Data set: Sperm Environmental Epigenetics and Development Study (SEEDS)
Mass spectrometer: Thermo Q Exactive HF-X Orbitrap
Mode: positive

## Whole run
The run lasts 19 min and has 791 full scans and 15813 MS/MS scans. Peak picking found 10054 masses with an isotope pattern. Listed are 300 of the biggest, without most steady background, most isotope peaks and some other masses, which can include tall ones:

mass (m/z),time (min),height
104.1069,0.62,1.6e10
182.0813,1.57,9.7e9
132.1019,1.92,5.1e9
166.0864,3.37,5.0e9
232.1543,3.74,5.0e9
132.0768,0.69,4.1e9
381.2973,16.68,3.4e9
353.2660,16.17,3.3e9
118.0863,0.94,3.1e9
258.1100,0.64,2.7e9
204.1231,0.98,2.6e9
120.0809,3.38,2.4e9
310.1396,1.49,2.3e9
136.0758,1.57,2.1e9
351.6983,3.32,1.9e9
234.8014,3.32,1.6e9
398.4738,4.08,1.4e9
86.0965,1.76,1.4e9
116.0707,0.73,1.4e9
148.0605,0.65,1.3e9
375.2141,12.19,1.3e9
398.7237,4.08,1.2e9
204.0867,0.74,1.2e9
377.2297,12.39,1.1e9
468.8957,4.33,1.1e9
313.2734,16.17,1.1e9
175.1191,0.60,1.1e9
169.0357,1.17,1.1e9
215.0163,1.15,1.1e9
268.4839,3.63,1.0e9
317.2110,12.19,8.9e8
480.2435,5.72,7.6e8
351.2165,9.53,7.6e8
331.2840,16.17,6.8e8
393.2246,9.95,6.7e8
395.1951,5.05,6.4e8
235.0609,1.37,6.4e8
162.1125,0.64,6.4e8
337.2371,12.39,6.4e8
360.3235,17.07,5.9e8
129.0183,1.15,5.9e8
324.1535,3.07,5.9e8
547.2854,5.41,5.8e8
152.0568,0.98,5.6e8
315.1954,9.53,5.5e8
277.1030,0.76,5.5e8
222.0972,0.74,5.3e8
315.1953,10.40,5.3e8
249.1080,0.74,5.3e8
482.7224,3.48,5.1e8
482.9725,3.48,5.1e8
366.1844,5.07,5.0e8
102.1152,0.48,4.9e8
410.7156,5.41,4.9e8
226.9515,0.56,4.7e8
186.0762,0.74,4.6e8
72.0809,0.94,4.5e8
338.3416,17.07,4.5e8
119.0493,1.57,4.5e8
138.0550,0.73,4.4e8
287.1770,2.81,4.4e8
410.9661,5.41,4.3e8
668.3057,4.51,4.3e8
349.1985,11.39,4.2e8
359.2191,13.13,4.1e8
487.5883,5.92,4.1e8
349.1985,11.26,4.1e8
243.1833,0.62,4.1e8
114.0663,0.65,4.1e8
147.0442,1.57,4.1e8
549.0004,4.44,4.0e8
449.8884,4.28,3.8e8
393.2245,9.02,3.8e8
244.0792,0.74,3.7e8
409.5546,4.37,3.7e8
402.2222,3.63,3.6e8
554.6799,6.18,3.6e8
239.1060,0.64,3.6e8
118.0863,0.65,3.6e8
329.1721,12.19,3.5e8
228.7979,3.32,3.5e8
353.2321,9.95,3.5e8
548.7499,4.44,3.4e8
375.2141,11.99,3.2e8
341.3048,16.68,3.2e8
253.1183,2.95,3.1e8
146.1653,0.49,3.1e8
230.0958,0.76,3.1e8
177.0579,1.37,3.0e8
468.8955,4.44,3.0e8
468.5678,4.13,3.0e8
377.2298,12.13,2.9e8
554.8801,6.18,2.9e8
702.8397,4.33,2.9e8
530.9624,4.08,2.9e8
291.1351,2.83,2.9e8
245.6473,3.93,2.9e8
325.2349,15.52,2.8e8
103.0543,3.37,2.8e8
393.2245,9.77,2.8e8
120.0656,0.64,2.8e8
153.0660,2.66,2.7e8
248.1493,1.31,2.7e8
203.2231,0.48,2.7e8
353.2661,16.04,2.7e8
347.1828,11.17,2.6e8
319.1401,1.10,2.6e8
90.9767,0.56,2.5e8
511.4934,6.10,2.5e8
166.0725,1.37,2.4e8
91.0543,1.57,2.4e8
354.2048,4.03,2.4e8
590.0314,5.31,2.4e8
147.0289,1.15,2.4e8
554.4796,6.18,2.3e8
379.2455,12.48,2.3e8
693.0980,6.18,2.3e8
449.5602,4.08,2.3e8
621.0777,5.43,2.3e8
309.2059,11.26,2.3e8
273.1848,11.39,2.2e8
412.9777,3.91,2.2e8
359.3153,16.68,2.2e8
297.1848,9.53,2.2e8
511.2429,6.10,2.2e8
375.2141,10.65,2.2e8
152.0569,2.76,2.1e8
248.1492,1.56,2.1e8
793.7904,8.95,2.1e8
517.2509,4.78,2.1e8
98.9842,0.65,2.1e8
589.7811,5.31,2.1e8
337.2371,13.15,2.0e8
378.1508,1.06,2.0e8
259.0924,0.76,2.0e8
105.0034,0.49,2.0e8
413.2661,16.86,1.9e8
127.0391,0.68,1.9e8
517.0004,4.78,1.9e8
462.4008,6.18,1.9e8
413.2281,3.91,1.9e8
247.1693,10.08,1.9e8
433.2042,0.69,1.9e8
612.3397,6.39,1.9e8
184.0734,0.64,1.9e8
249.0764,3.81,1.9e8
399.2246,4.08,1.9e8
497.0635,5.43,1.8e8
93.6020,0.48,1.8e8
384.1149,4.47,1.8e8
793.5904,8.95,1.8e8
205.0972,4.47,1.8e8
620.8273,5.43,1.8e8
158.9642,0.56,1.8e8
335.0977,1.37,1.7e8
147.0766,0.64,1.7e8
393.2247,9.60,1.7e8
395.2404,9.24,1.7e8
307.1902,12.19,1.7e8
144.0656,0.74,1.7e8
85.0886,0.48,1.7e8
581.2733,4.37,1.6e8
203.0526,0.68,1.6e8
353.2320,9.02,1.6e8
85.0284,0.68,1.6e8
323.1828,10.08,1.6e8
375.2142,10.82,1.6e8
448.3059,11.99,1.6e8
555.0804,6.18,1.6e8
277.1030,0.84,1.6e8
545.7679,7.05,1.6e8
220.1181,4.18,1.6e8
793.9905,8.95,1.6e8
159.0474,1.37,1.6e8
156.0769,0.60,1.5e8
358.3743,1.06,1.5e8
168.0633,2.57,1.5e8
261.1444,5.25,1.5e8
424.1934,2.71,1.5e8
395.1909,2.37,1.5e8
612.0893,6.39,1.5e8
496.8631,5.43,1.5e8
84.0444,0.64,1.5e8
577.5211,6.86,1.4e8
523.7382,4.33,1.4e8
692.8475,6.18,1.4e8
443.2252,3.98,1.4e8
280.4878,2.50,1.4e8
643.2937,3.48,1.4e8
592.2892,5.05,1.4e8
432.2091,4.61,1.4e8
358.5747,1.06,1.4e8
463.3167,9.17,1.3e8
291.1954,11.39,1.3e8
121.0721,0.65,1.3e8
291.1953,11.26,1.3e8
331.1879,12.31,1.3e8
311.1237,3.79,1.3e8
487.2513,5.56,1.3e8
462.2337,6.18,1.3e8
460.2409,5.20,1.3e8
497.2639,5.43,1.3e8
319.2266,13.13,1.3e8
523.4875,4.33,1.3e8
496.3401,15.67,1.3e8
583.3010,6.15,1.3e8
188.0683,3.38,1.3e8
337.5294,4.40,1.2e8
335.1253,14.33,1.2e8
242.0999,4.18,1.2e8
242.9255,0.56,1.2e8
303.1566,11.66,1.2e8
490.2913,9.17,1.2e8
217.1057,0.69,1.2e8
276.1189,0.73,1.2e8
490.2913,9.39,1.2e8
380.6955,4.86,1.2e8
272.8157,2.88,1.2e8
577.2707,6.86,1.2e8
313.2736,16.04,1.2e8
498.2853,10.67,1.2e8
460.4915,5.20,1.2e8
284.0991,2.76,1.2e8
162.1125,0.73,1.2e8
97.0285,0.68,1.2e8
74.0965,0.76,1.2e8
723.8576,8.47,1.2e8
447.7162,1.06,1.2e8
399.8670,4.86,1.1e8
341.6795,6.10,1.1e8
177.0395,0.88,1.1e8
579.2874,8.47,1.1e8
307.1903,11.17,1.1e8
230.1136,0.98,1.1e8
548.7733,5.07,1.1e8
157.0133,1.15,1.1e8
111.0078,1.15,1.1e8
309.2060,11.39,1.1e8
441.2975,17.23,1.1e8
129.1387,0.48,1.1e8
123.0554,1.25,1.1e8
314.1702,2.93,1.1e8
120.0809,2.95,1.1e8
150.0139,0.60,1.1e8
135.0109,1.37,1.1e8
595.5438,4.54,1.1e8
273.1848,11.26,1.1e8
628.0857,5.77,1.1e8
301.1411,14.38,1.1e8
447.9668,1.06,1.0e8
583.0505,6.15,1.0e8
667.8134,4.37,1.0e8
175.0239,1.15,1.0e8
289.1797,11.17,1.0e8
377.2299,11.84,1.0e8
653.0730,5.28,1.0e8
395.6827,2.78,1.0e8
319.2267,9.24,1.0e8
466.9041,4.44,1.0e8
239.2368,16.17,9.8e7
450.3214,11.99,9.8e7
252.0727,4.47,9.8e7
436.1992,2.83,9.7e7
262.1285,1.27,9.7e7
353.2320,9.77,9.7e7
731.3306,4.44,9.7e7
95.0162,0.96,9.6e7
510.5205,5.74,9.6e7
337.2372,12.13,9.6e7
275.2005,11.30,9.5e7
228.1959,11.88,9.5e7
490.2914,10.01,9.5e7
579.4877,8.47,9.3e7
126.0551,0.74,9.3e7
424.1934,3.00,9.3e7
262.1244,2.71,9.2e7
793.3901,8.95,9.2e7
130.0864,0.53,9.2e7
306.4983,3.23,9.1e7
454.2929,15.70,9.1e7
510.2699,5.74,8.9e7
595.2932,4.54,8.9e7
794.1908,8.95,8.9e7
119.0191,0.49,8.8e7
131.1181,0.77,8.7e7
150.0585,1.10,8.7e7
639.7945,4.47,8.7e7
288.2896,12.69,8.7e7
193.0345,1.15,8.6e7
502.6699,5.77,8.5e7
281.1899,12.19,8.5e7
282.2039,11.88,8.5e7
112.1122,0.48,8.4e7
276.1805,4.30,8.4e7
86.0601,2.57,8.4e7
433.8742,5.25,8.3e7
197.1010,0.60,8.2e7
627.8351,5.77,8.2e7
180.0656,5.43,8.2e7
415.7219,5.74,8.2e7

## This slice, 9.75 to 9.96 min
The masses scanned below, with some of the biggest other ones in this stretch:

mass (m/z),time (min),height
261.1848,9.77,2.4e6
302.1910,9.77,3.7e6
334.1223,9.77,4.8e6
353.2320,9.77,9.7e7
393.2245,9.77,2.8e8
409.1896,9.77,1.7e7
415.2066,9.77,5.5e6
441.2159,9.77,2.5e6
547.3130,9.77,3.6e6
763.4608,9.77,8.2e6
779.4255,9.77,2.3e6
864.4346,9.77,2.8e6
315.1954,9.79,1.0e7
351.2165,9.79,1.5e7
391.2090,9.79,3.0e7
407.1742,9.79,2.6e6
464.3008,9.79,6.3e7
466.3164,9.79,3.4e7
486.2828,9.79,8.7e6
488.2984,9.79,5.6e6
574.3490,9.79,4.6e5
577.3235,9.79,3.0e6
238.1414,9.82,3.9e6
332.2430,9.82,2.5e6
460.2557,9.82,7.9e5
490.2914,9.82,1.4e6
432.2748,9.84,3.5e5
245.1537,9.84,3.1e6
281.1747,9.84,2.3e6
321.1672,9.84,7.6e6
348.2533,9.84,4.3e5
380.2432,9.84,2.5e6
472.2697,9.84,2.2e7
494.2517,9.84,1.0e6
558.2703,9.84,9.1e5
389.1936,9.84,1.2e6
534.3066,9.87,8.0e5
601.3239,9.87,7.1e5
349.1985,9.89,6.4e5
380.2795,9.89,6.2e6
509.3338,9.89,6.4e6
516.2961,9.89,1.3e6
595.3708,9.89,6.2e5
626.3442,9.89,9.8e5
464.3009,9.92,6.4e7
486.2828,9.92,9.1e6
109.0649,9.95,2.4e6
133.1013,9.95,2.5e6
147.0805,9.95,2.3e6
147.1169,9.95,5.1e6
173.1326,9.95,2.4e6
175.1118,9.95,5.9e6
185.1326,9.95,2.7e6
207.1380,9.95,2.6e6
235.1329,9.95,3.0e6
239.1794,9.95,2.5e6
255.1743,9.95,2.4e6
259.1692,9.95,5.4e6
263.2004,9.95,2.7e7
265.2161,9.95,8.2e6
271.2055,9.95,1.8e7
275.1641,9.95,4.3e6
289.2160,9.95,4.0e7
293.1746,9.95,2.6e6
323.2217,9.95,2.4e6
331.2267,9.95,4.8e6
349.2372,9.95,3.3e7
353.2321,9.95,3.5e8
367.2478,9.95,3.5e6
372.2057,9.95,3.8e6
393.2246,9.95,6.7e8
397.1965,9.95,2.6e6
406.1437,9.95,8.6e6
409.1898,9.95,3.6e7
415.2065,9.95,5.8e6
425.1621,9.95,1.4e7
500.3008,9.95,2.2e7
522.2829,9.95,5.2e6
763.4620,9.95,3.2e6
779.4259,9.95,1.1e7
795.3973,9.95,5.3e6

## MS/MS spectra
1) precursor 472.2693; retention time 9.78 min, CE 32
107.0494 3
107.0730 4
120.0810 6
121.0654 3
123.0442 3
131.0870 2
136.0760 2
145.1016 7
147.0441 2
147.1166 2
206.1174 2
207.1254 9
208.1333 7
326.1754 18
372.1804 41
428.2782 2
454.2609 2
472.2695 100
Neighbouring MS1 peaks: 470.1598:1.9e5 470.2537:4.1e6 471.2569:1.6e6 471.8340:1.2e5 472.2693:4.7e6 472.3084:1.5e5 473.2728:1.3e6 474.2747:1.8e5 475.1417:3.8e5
Best ion formula, uncertain: C27H38NO6+. Confidence 0.63.
Peak assignments:
472.2695 = C27H38NO6+ (precursor)
454.2609 = C27H36NO5+ (loss of H2O)
372.1804 = C21H26NO5+
326.1754 = C20H24NO3+
208.1333 = C12H18NO2+
207.1254 = C12H17NO2+•
206.1174 = C12H16NO2+
147.1166 = C11H15+
147.0441 = C9H7O2+
145.1016 = C11H13+
136.0760 = C8H10NO+
123.0442 = C7H7O2+
121.0654 = C8H9O+
120.0810 = C8H10N+
107.0730 = C7H9N+•
107.0494 = C7H7O+

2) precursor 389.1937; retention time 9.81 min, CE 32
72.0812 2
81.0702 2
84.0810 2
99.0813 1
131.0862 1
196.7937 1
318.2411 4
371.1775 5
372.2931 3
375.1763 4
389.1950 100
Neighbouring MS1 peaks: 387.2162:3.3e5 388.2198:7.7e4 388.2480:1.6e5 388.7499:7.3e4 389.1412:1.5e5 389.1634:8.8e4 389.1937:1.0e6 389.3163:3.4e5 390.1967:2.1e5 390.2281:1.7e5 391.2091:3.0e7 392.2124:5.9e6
Low-mass fragments fit 131.0862 C10H11+, 84.0810 C5H10N+, 81.0702 C6H9+, 72.0812 C4H10N+. Commonly read as 84.0810 (lysine or pipecolate immonium), though other structures fit. Formula: undetermined. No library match.

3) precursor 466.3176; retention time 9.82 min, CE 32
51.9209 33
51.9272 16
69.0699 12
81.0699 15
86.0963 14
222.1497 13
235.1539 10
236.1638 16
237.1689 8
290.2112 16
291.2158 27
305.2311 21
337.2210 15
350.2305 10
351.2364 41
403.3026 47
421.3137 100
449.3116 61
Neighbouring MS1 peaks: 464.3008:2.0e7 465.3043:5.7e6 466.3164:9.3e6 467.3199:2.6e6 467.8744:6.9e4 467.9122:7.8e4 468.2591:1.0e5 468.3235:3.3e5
Ion formula C26H44NO6+; adduct and structure open. This scan alone may not settle the call.

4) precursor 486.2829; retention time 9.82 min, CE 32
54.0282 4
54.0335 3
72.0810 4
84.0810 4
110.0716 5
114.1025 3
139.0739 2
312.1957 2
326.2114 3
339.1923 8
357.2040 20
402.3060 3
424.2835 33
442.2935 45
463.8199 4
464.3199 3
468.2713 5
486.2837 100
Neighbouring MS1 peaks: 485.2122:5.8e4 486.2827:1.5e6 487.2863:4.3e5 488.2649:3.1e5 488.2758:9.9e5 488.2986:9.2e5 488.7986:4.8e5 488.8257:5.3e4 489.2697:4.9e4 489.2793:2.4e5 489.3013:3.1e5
Ion C26H41NNaO6+, likely [M+Na]+ of C26H41NO6; structure open. Confidence 0.82.
Peak assignments:
486.2837 = C26H41NNaO6+ (precursor)
468.2713 = C26H39NNaO5+ (loss of H2O)
442.2935 = C25H41NNaO4+ (loss of CO2)
424.2835 = C25H39NNaO3+ (loss of CH2O3)
357.2040 = C20H30NaO4+
339.1923 = C20H28NaO3+
326.2114 = C21H28NO2+
312.1957 = C20H26NO2+
139.0739 = C6H12NaO2+
84.0810 = C5H10N+
72.0810 = C4H10N+
54.0335 = C3H4N+

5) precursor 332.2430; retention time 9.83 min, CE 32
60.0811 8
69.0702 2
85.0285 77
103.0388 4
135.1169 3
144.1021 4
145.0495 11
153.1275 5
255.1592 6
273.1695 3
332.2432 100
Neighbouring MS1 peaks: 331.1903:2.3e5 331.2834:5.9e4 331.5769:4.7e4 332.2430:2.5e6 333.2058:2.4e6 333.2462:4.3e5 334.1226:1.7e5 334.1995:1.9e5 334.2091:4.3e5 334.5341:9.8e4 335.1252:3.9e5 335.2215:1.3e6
Lipid: CAR 10:0;O (C17H33NO5, [M+H]+). Only the carbons, unsaturation and extra oxygens of the chain are known.
Peak assignments:
332.2432 = C17H34NO5+ (precursor)
273.1695 = C14H25O5+ (loss of C3H9N)
255.1592 = C14H23O4+
153.1275 = C10H17O+
145.0495 = C6H9O4+
144.1021 = C7H14NO2+
135.1169 = C10H15+
103.0388 = C4H7O3+
85.0285 = C4H5O2+
60.0811 = C3H10N+

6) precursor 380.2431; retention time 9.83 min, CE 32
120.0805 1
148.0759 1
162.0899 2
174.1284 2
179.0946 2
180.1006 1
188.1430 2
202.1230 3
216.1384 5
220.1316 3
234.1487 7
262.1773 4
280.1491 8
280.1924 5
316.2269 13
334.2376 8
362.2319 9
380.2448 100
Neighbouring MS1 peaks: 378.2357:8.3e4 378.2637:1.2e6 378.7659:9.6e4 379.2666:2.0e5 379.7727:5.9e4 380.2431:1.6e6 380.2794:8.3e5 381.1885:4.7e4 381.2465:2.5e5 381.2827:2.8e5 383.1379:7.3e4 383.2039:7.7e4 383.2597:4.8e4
Ion C21H34NO5+, likely [M+H]+ of C21H33NO5; structure open. Confidence 0.90.
Peak assignments:
380.2448 = C21H34NO5+ (precursor)
362.2319 = C21H32NO4+ (loss of H2O)
334.2376 = C20H32NO3+ (loss of CH2O2)
316.2269 = C20H30NO2+ (loss of CH2O2 + H2O)
234.1487 = C14H20NO2+
216.1384 = C14H18NO+
202.1230 = C13H16NO+
188.1430 = C13H18N+
179.0946 = C10H13NO2+•
174.1284 = C12H16N+
148.0759 = C9H10NO+
120.0805 = C8H10N+

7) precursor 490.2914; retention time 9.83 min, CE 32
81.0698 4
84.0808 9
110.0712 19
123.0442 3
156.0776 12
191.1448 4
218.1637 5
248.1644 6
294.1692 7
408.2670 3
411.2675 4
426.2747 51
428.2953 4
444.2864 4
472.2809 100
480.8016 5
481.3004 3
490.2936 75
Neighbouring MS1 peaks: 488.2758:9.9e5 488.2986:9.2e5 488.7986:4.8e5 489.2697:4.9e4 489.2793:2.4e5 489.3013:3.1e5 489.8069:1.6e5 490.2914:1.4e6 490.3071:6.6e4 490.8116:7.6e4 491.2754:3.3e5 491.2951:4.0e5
Ion C26H40N3O6+, likely [M+H]+ of C26H39N3O6; structure open. Confidence 0.73.
Peak assignments:
490.2936 = C26H40N3O6+ (precursor)
472.2809 = C26H38N3O5+ (loss of H2O)
444.2864 = C25H38N3O4+ (loss of CH2O2)
426.2747 = C25H36N3O3+ (loss of CH2O2 + H2O)
248.1644 = C15H22NO2+
156.0776 = C6H10N3O2+
110.0712 = C5H8N3+
84.0808 = C5H10N+

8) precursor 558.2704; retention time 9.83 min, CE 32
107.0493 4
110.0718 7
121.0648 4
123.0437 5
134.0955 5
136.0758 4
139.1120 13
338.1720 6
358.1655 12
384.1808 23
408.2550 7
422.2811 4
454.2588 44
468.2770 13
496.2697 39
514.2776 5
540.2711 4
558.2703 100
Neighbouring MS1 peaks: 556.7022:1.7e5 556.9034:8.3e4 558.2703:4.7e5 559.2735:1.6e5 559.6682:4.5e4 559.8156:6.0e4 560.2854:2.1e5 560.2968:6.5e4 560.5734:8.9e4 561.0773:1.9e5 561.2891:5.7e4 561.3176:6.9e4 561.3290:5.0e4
Low-mass fragments fit 139.1120 C9H15O+, 136.0758 C8H10NO+, 121.0648 C8H9O+, 110.0718 C5H8N3+, 107.0493 C7H7O+. Commonly read as 110.0718 (histidine immonium), though other structures fit. Formula: undetermined. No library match.

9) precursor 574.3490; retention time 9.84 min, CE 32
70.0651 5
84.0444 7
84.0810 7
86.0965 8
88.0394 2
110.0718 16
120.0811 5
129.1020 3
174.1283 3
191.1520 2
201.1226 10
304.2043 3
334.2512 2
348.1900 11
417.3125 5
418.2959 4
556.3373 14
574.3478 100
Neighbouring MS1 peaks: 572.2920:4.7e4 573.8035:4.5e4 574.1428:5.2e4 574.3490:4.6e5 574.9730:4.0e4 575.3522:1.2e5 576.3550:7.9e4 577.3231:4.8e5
Best ion formula, uncertain: C31H48N3O7+. This scan alone may not settle the call. Confidence 0.79.
Peak assignments:
574.3478 = C31H48N3O7+ (precursor)
556.3373 = C31H46N3O6+ (loss of H2O)
418.2959 = C25H40NO4+
417.3125 = C25H41N2O3+
334.2512 = C21H34O3+•
304.2043 = C19H28O3+•
201.1226 = C9H17N2O3+
174.1283 = C12H16N+
129.1020 = C6H13N2O+
120.0811 = C8H10N+
110.0718 = C5H8N3+
88.0394 = C3H6NO2+
86.0965 = C5H12N+
84.0810 = C5H10N+
84.0444 = C4H6NO+
70.0651 = C4H8N+
Structure candidates for C31H47N3O7 [M+H]+, most likely first:
C=C(C)CC(O)C(=O)N(C)C(C=O)(C(=O)C(N)CC(C)C)C(C(=O)CCN)(C(=O)C(O)CC(C)C)c1ccccc1 15%
none of these 85%

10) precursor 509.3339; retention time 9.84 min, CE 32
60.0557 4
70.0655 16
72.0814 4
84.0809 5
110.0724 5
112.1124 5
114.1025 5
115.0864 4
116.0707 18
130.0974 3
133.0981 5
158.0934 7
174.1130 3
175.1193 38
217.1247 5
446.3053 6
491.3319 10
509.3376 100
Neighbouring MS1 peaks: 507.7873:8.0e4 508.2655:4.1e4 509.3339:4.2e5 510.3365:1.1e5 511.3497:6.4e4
Low-mass fragments fit 174.1130 C8H16NO3+, 130.0974 C5H12N3O+, 116.0707 C5H10NO2+, 115.0864 C5H11N2O+, 114.1025 C5H12N3+, 112.1124 C7H14N+, 84.0809 C5H10N+, 72.0814 C4H10N+, 70.0655 C4H8N+. Commonly read as 70.0655 (proline immonium), though other structures fit. Ranked ion formulas (unconfirmed): C26H45N4O6+ 0.25. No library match. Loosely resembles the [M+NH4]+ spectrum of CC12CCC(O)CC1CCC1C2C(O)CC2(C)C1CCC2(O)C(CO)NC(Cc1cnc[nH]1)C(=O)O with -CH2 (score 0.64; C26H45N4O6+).

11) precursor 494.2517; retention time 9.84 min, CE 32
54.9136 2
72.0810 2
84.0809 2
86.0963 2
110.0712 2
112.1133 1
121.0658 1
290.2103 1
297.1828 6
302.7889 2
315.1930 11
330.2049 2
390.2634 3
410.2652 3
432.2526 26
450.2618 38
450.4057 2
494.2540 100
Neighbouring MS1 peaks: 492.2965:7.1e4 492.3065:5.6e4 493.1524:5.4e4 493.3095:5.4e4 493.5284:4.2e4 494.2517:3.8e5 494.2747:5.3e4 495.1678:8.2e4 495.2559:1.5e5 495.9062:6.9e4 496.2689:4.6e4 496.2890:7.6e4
Best ion formula, uncertain: C27H37NNaO6+. Confidence 0.71.
Peak assignments:
494.2540 = C27H37NNaO6+ (precursor)
450.2618 = C26H37NNaO4+ (loss of CO2)
432.2526 = C26H35NNaO3+ (loss of CH2O3)
390.2634 = C23H36NO4+
330.2049 = C18H29NNaO3+
315.1930 = C18H28NaO3+
297.1828 = C18H26NaO2+
86.0963 = C5H12N+
84.0809 = C5H10N+
72.0810 = C4H10N+

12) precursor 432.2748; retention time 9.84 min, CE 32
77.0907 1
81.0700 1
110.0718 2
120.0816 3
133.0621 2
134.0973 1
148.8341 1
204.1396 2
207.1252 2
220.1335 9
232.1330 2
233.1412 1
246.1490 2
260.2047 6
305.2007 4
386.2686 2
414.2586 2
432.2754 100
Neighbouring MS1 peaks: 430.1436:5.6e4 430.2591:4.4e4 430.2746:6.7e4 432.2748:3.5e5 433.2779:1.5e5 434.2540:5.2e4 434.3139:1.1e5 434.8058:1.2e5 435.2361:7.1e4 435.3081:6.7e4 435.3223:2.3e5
Best ion formula, uncertain: C25H38NO5+. Confidence 0.81.
Peak assignments:
432.2754 = C25H38NO5+ (precursor)
386.2686 = C24H36NO3+ (loss of CH2O2)
246.1490 = C15H20NO2+
233.1412 = C14H19NO2+•
232.1330 = C14H18NO2+
220.1335 = C13H18NO2+
207.1252 = C12H17NO2+•
134.0973 = C9H12N+
120.0816 = C8H10N+
81.0700 = C6H9+

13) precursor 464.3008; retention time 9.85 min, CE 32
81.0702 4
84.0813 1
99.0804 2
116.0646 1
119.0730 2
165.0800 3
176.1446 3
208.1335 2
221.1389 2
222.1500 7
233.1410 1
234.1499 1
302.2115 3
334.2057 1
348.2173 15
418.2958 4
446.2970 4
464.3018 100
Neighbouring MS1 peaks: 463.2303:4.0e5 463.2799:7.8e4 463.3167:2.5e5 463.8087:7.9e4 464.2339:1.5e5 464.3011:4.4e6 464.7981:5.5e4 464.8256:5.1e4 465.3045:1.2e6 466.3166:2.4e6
Comes out with scan 4, and the two masses fit one molecule, C26H41NO6, as [M+Na]+ there and [M+H]+ here. That would make the ion C26H42NO6+.
Peak assignments:
464.3018 = C26H42NO6+ (precursor)
418.2958 = C25H40NO4+ (loss of CH2O2)
348.2173 = C20H30NO4+
302.2115 = C19H28NO2+
234.1499 = C14H20NO2+
222.1500 = C13H20NO2+
208.1335 = C12H18NO2+
119.0730 = C8H9N+•
99.0804 = C6H11O+
84.0813 = C5H10N+
81.0702 = C6H9+

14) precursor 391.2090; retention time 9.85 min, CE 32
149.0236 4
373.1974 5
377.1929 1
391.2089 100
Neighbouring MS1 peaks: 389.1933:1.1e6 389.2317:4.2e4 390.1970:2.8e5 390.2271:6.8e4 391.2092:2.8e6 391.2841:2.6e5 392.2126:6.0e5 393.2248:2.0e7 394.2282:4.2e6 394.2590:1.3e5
Ion C20H32NaO6+, likely [M+Na]+ of C20H32O6; structure open. Confidence 0.95. Likely class: Fatty Acyls.
Peak assignments:
391.2089 = C20H32NaO6+ (precursor)
377.1929 = C19H30NaO6+ (loss of CH2)
149.0236 = C8H5O3+
Structure candidates for C20H32O6 [M+Na]+, most likely first:
20-hydroxy-PGE2 (LMFA03010014), O=C(O)CCCC=CCC1C(=O)CC(O)C1C=CC(O)CCCCCO 7%
19(R)-hydroxy Prostaglandin E2, CC(O)CCCC(O)C=CC1C(O)CC(=O)C1CC=CCCCC(=O)O 5%
15S-hydroperoxy-PGE2, CCCCCC(C=CC1C(O)CC(=O)C1CC=CCCCC(=O)O)OO 4%
none of these 84%

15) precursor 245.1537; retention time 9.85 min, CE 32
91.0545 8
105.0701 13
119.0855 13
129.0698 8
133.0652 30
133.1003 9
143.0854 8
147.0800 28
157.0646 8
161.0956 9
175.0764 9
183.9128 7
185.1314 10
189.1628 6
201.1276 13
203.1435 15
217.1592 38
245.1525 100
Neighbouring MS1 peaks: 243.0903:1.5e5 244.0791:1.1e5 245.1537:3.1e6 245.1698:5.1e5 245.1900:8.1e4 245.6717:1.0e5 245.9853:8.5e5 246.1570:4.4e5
Ion formula C16H21O2+; adduct and structure open. Confidence 0.99.
Peak assignments:
245.1525 = C16H21O2+ (precursor)
217.1592 = C15H21O+ (loss of CO)
203.1435 = C14H19O+ (loss of C2H2O)
201.1276 = C14H17O+ (loss of C2H4O)
175.0764 = C11H11O2+ (loss of C5H10)
161.0956 = C11H13O+ (loss of C5H8O)
157.0646 = C11H9O+ (loss of C5H12O)
147.0800 = C10H11O+ (loss of C6H10O)
143.0854 = C11H11+
133.0652 = C9H9O+
129.0698 = C10H9+
119.0855 = C9H11+
105.0701 = C8H9+
91.0545 = C7H7+

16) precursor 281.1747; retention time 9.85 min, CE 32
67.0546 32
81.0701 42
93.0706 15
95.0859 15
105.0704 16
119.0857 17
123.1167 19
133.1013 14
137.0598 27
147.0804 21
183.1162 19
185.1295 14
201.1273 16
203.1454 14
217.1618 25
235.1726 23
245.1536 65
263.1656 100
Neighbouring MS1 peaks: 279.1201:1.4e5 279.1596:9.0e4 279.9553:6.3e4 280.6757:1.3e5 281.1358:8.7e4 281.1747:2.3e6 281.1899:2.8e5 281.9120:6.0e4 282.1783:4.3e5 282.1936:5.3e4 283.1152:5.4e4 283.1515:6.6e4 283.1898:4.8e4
Ion C16H25O4+, likely [M+H]+ of C16H24O4; structure open. Confidence 0.77.
Peak assignments:
245.1536 = C16H21O2+ (loss of 2 H2O)
201.1273 = C14H17O+
183.1162 = C14H15+
147.0804 = C10H11O+
137.0598 = C8H9O2+
133.1013 = C10H13+
123.1167 = C9H15+
119.0857 = C9H11+
105.0704 = C8H9+
95.0859 = C7H11+
93.0706 = C7H9+
81.0701 = C6H9+
67.0546 = C5H7+
Structure candidates, most likely first:
CC1CCCC=CC2CC(O)CC2C(O)C=CC(=O)O1 as [M+H]+ 30%
Tetranor-PGE1, CCCCCC(O)C=CC1C(O)CC(=O)C1CCC(=O)O as [M+H-H2O]+ 4%
none of these 66%

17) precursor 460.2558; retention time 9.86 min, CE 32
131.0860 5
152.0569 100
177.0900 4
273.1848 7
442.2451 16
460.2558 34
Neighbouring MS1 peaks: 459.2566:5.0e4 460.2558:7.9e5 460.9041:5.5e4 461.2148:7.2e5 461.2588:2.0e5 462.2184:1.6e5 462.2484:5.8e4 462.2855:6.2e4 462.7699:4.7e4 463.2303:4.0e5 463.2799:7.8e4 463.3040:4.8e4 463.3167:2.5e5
[M+H]+ of C23H33N5O5; a weak lead is C=C1C(COC(=O)CC(C)C)C(OC(=O)CCCCC)CC1n1cnc2c(=O)[nH]c(N)nc21 or something close to it. Confidence 0.51.
Peak assignments:
460.2558 = C23H34N5O5+ (precursor)
442.2451 = C23H32N5O4+ (loss of H2O)
273.1848 = C18H25O2+
152.0569 = C5H6N5O+
131.0860 = C10H11+
Structure candidates for C23H33N5O5 [M+H]+, most likely first:
C=C1C(COC(=O)CC(C)C)C(OC(=O)CCCCC)CC1n1cnc2c(=O)[nH]c(N)nc21 36%
none of these 64%

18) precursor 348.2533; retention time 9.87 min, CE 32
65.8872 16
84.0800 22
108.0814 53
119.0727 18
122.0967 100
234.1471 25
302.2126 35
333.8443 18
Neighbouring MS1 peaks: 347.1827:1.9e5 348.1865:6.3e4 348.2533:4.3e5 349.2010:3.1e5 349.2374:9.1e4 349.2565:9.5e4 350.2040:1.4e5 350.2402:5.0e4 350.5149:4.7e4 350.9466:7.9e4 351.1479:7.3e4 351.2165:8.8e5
Best ion formula, uncertain: C21H34NO3+. Confidence 0.74.
Peak assignments:
302.2126 = C19H28NO2+ (loss of C2H6O)
122.0967 = C8H12N+
119.0727 = C8H9N+•
108.0814 = C7H10N+
84.0800 = C5H10N+

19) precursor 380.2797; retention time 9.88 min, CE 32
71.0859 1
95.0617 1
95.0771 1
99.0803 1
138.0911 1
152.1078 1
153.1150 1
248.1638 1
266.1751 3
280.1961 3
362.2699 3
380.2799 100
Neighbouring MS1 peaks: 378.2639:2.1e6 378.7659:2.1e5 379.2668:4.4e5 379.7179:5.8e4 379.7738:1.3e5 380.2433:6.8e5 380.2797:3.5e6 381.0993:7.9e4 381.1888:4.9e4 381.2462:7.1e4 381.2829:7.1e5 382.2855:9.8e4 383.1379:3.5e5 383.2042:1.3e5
Best ion formula, uncertain: C22H38NO4+. Confidence 0.74.
Peak assignments:
380.2799 = C22H38NO4+ (precursor)
362.2699 = C22H36NO3+ (loss of H2O)
266.1751 = C15H24NO3+
152.1078 = C9H14NO+
138.0911 = C8H12NO+
99.0803 = C6H11O+
71.0859 = C5H11+
Structure candidates for C22H37NO4 [M+H]+, most likely first:
CN=C(CC(C)C)C1=C(O)C(O)(C(=O)CCC(C)C)C(CCC(C)C)C1=O 19%
none of these 81%

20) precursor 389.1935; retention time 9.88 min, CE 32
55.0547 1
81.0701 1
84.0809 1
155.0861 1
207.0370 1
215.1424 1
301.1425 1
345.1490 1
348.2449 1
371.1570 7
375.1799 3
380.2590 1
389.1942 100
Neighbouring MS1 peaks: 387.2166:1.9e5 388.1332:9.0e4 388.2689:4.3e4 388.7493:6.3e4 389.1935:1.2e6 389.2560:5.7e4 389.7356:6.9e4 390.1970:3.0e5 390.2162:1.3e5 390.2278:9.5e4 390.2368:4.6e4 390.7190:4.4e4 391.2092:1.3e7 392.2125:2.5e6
Low-mass fragments fit 155.0861 C12H11+, 84.0809 C5H10N+, 81.0701 C6H9+, 55.0547 C4H7+. Commonly read as 84.0809 (lysine or pipecolate immonium), though other structures fit. Formula: undetermined. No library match.

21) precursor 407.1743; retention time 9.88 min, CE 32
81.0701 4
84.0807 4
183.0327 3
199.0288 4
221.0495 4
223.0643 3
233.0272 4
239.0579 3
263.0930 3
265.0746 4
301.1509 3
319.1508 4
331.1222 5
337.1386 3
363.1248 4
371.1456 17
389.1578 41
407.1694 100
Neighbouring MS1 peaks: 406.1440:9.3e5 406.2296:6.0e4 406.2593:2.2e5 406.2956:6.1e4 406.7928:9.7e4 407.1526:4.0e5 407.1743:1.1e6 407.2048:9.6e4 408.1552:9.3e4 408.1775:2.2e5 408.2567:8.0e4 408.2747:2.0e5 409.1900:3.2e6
Low-mass fragments fit 84.0807 C5H10N+, 81.0701 C6H9+. Formula: undetermined. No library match.

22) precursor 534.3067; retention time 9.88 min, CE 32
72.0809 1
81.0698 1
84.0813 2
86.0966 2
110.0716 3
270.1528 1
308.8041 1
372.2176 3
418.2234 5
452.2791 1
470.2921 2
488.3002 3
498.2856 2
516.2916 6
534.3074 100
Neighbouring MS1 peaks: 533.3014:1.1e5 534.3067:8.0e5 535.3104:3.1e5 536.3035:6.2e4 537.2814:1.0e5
Best ion formula, uncertain: C29H44NO8+. Another ion of the same compound would help confirm this. Confidence 0.81.
Peak assignments:
534.3074 = C29H44NO8+ (precursor)
498.2856 = C29H40NO6+ (loss of 2 H2O)
488.3002 = C28H42NO6+ (loss of CH2O2)
470.2921 = C28H40NO5+ (loss of CH2O2 + H2O)
452.2791 = C28H38NO4+
418.2234 = C23H32NO6+
372.2176 = C22H30NO4+
86.0966 = C5H12N+
84.0813 = C5H10N+
81.0698 = C6H9+
72.0809 = C4H10N+

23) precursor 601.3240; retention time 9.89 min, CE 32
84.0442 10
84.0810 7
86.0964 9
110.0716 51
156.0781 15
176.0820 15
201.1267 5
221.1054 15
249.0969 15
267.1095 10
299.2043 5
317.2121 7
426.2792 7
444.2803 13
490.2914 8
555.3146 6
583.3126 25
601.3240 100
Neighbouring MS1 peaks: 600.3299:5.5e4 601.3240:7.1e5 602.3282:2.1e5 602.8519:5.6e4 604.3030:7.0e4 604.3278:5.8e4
Mass differences fit H2O to 583.3126. Low-mass fragments fit 110.0716 C5H8N3+, 86.0964 C5H12N+, 84.0810 C5H10N+, 84.0442 C4H6NO+. Commonly read as 110.0716 (histidine immonium), 86.0964 (leucine or isoleucine immonium), 84.0442 (glutamate or glutamine fragment), though other structures fit. Formula: undetermined. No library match.

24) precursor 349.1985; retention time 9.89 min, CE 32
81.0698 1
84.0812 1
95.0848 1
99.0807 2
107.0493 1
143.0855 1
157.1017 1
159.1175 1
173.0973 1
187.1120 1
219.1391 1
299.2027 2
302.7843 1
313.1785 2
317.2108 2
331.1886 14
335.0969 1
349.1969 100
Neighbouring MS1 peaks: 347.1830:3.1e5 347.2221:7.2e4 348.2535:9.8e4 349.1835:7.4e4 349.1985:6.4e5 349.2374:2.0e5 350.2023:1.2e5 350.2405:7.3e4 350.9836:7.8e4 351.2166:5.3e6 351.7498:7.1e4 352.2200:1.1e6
Ion C18H30NaO5+, likely [M+Na]+ of C18H30O5; structure open. Confidence 0.71.
Peak assignments:
349.1969 = C18H30NaO5+ (precursor)
331.1886 = C18H28NaO4+ (loss of H2O)
219.1391 = C14H19O2+
187.1120 = C13H15O+
173.0973 = C12H13O+
159.1175 = C12H15+
157.1017 = C12H13+
143.0855 = C11H11+
107.0493 = C7H7O+
99.0807 = C6H11O+
95.0848 = C7H11+
81.0698 = C6H9+
Structure candidates for C18H30O5 [M+Na]+, most likely first:
2,3-Dinor-PGE1, CCCCCC(O)C=CC1C(O)CC(=O)C1CCCCC(=O)O 7%
16-E1c-PhytoP, CCC(O)C=CC1C(O)CC(=O)C1CCCCCCCC(=O)O 5%
none of these 88%

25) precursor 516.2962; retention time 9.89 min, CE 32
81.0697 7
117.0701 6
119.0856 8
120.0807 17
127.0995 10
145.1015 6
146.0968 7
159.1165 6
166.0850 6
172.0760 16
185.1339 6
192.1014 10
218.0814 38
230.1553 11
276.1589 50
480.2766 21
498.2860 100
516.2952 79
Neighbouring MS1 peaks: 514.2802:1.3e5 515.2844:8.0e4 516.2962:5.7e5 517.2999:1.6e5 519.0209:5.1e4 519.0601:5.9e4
Ion formula C29H42NO7+; adduct and structure open. Confidence 0.90.
Peak assignments:
516.2952 = C29H42NO7+ (precursor)
498.2860 = C29H40NO6+ (loss of H2O)
480.2766 = C29H38NO5+ (loss of 2 H2O)
276.1589 = C16H22NO3+
218.0814 = C12H12NO3+
192.1014 = C11H14NO2+
172.0760 = C11H10NO+
159.1165 = C12H15+
146.0968 = C10H12N+
145.1015 = C11H13+
120.0807 = C8H10N+
119.0856 = C9H11+
117.0701 = C9H9+
81.0697 = C6H9+

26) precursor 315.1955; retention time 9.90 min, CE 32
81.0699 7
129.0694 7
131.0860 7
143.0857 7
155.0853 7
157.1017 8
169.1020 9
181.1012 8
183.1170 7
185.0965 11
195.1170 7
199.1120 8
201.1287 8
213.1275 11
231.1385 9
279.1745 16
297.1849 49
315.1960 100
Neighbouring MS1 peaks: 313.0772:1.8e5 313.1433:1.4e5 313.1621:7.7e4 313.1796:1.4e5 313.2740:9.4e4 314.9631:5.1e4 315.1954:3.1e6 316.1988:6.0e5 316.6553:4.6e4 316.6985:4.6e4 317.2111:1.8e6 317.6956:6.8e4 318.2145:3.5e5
Ion formula C20H27O3+; adduct and structure open. Confidence 1.00.
Peak assignments:
315.1960 = C20H27O3+ (precursor)
297.1849 = C20H25O2+ (loss of H2O)
279.1745 = C20H23O+ (loss of 2 H2O)
231.1385 = C15H19O2+ (loss of C5H8O)
213.1275 = C15H17O+
199.1120 = C14H15O+
195.1170 = C15H15+
185.0965 = C13H13O+
183.1170 = C14H15+
181.1012 = C14H13+
169.1020 = C13H13+
157.1017 = C12H13+
155.0853 = C12H11+
143.0857 = C11H11+
131.0860 = C10H11+
129.0694 = C10H9+
81.0699 = C6H9+

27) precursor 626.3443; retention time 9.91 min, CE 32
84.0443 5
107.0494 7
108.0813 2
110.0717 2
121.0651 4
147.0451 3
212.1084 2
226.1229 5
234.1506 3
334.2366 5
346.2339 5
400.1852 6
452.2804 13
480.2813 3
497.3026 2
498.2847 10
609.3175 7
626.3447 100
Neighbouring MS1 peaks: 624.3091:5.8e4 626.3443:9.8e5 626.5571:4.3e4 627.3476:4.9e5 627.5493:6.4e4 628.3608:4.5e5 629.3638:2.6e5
Best ion formula, uncertain: C34H48N3O8+. Confidence 0.63.
Peak assignments:
626.3447 = C34H48N3O8+ (precursor)
609.3175 = C34H45N2O8+ (loss of NH3)
498.2847 = C29H40NO6+
497.3026 = C29H41N2O5+
452.2804 = C28H38NO4+
400.1852 = C18H28N2O8+•
346.2339 = C16H32N3O5+
226.1229 = C15H16NO+
147.0451 = C9H7O2+
121.0651 = C8H9O+
110.0717 = C5H8N3+
108.0813 = C7H10N+
107.0494 = C7H7O+
84.0443 = C4H6NO+

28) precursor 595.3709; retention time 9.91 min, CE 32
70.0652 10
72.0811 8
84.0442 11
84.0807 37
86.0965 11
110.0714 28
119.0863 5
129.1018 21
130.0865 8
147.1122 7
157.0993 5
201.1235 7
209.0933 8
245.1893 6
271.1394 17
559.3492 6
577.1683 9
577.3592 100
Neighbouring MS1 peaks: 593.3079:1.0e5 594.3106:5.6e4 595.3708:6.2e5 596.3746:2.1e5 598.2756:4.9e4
Low-mass fragments fit 130.0865 C6H12NO2+, 110.0714 C5H8N3+, 86.0965 C5H12N+, 84.0807 C5H10N+, 84.0442 C4H6NO+, 72.0811 C4H10N+, 70.0652 C4H8N+. Commonly read as 110.0714 (histidine immonium), 84.0807 (lysine or pipecolate immonium), though other structures fit. Formula: undetermined. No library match.

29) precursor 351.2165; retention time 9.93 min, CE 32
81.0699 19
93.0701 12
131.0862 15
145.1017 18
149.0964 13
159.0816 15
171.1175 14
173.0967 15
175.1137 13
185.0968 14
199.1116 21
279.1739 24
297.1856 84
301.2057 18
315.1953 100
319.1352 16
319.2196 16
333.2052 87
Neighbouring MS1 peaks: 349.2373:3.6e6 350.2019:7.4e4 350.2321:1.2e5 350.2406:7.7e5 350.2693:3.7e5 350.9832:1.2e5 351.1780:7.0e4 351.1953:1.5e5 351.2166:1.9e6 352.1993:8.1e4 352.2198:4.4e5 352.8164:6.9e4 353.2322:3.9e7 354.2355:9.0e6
Ion C20H31O5+, likely [M+H]+ of C20H30O5; structure open. Confidence 0.73.
Peak assignments:
333.2052 = C20H29O4+ (loss of H2O)
315.1953 = C20H27O3+ (loss of 2 H2O)
297.1856 = C20H25O2+ (loss of 3 H2O)
279.1739 = C20H23O+
185.0968 = C13H13O+
173.0967 = C12H13O+
171.1175 = C13H15+
159.0816 = C11H11O+
149.0964 = C10H13O+
145.1017 = C11H13+
131.0862 = C10H11+
93.0701 = C7H9+
81.0699 = C6H9+

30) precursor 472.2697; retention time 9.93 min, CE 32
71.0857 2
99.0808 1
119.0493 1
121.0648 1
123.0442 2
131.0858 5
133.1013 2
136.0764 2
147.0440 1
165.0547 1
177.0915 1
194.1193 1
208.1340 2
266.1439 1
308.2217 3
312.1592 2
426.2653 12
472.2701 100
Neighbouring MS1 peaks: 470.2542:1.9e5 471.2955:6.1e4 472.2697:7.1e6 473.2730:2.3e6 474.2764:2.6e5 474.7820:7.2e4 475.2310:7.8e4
Ion formula C27H38NO6+; adduct and structure open. Confidence 0.99. Likely class: Carboxylic acids and derivatives.
Peak assignments:
472.2701 = C27H38NO6+ (precursor)
426.2653 = C26H36NO4+ (loss of CH2O2)
312.1592 = C19H22NO3+
308.2217 = C18H30NO3+
208.1340 = C12H18NO2+
177.0915 = C11H13O2+
165.0547 = C9H9O3+
147.0440 = C9H7O2+
136.0764 = C8H10NO+
133.1013 = C10H13+
131.0858 = C10H11+
123.0442 = C7H7O2+
121.0648 = C8H9O+
119.0493 = C8H7O+
99.0808 = C6H11O+
71.0857 = C5H11+

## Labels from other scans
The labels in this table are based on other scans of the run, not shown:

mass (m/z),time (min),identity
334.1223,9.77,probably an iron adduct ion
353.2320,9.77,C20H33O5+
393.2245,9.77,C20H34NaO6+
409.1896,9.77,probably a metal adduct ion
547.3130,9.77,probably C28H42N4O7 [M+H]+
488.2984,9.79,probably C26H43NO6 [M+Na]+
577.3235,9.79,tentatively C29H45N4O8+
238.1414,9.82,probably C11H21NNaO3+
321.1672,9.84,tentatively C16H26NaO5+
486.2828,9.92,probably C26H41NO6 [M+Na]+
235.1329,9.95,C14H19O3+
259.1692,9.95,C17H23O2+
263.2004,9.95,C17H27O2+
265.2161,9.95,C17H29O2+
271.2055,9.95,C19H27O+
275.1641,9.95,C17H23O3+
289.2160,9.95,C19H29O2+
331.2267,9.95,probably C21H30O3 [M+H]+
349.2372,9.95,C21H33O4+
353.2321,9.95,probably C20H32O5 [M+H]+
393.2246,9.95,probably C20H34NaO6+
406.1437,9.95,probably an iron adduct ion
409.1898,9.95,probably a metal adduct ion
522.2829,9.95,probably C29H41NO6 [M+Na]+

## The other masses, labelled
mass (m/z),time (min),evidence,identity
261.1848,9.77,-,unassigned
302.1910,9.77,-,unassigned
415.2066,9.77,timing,probably [M+2Na-H]+ of the molecule that gives 393.2245 (C20H34O6)
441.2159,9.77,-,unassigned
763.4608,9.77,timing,probably [2M+Na]+ of the molecule that gives 393.2245 (C20H34O6)
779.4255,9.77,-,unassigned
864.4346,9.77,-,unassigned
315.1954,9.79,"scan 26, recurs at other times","C20H27O3+ (perhaps background, or a peak's tail)"
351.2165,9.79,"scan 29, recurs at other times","probably C20H30O5 [M+H]+ (perhaps background, or a peak's tail)"
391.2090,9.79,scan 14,probably C20H32O6 [M+Na]+
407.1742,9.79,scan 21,unassigned
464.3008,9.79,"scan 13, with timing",probably [M+H]+ of the molecule that gives 486.2828 (C26H41NO6)
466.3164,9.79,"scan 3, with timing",probably [M+H]+ of the molecule that gives 488.2984 (C26H43NO6)
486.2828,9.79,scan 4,probably C26H41NO6 [M+Na]+
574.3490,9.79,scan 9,tentatively C31H48N3O7+
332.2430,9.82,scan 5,"CAR 10:0;O, C17H33NO5 [M+H]+"
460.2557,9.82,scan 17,"tentatively C=C1C(COC(=O)CC(C)C)C(OC(=O)CCCCC)CC1n1cnc2c(=O)[nH]c(N)nc21 or an isomer, C23H33N5O5 [M+H]+"
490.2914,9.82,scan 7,probably C26H39N3O6 [M+H]+
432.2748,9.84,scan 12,tentatively C25H38NO5+
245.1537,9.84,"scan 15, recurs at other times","C16H21O2+ (perhaps background, or a peak's tail)"
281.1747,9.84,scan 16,probably C16H24O4 [M+H]+
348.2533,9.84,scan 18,tentatively C21H34NO3+
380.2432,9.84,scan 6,probably C21H33NO5 [M+H]+
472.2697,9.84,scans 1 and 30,tentatively C27H38NO6+
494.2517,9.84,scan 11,tentatively C27H37NNaO6+
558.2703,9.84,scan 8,unassigned
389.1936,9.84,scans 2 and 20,unassigned
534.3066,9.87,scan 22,tentatively C29H44NO8+
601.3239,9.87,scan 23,unassigned
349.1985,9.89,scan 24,probably C18H30O5 [M+Na]+
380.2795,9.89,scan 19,tentatively C22H38NO4+
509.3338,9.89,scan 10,unassigned
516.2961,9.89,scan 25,C29H42NO7+
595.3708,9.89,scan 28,unassigned
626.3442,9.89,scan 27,tentatively C34H48N3O8+
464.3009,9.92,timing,probably [M+H]+ of the molecule that gives 486.2828 (C26H41NO6)
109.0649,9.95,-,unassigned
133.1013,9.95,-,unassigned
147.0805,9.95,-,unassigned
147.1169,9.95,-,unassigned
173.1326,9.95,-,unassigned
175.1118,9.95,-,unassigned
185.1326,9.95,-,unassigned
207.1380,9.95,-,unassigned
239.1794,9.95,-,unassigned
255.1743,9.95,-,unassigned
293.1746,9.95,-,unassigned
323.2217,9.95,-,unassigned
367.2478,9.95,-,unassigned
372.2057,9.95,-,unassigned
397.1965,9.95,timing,probably [M+2Na-H]+ of the molecule that gives 353.2321 (C20H32O5)
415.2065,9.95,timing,probably [M+2Na-H]+ of the molecule that gives 393.2246 (C20H34O6)
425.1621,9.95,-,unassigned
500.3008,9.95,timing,probably [M+H]+ of the molecule that gives 522.2829 (C29H41NO6)
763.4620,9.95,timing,probably [2M+Na]+ of the molecule that gives 393.2246 (C20H34O6)
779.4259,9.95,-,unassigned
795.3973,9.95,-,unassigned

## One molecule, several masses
- At 9.77 min, 3 masses probably come from one molecule, C20H34O6: 393.2245 [M+Na]+, 415.2066 [M+2Na-H]+ and 763.4608 [2M+Na]+.
- At 9.79 min, 2 masses probably come from one molecule, C26H41NO6: 486.2828 [M+Na]+ and 464.3008 [M+H]+.
- At 9.79 min, 2 masses probably come from one molecule, C26H43NO6: 488.2984 [M+Na]+ and 466.3164 [M+H]+.
- At 9.92 min, 2 masses probably come from one molecule, C26H41NO6: 486.2828 [M+Na]+ and 464.3009 [M+H]+.
- At 9.95 min, 2 masses probably come from one molecule, C20H32O5: 353.2321 [M+H]+ and 397.1965 [M+2Na-H]+.
- At 9.95 min, 2 masses probably come from one molecule, C29H41NO6: 522.2829 [M+Na]+ and 500.3008 [M+H]+.
- At 9.95 min, 3 masses probably come from one molecule, C20H34O6: 393.2246 [M+Na]+, 415.2065 [M+2Na-H]+ and 763.4620 [2M+Na]+.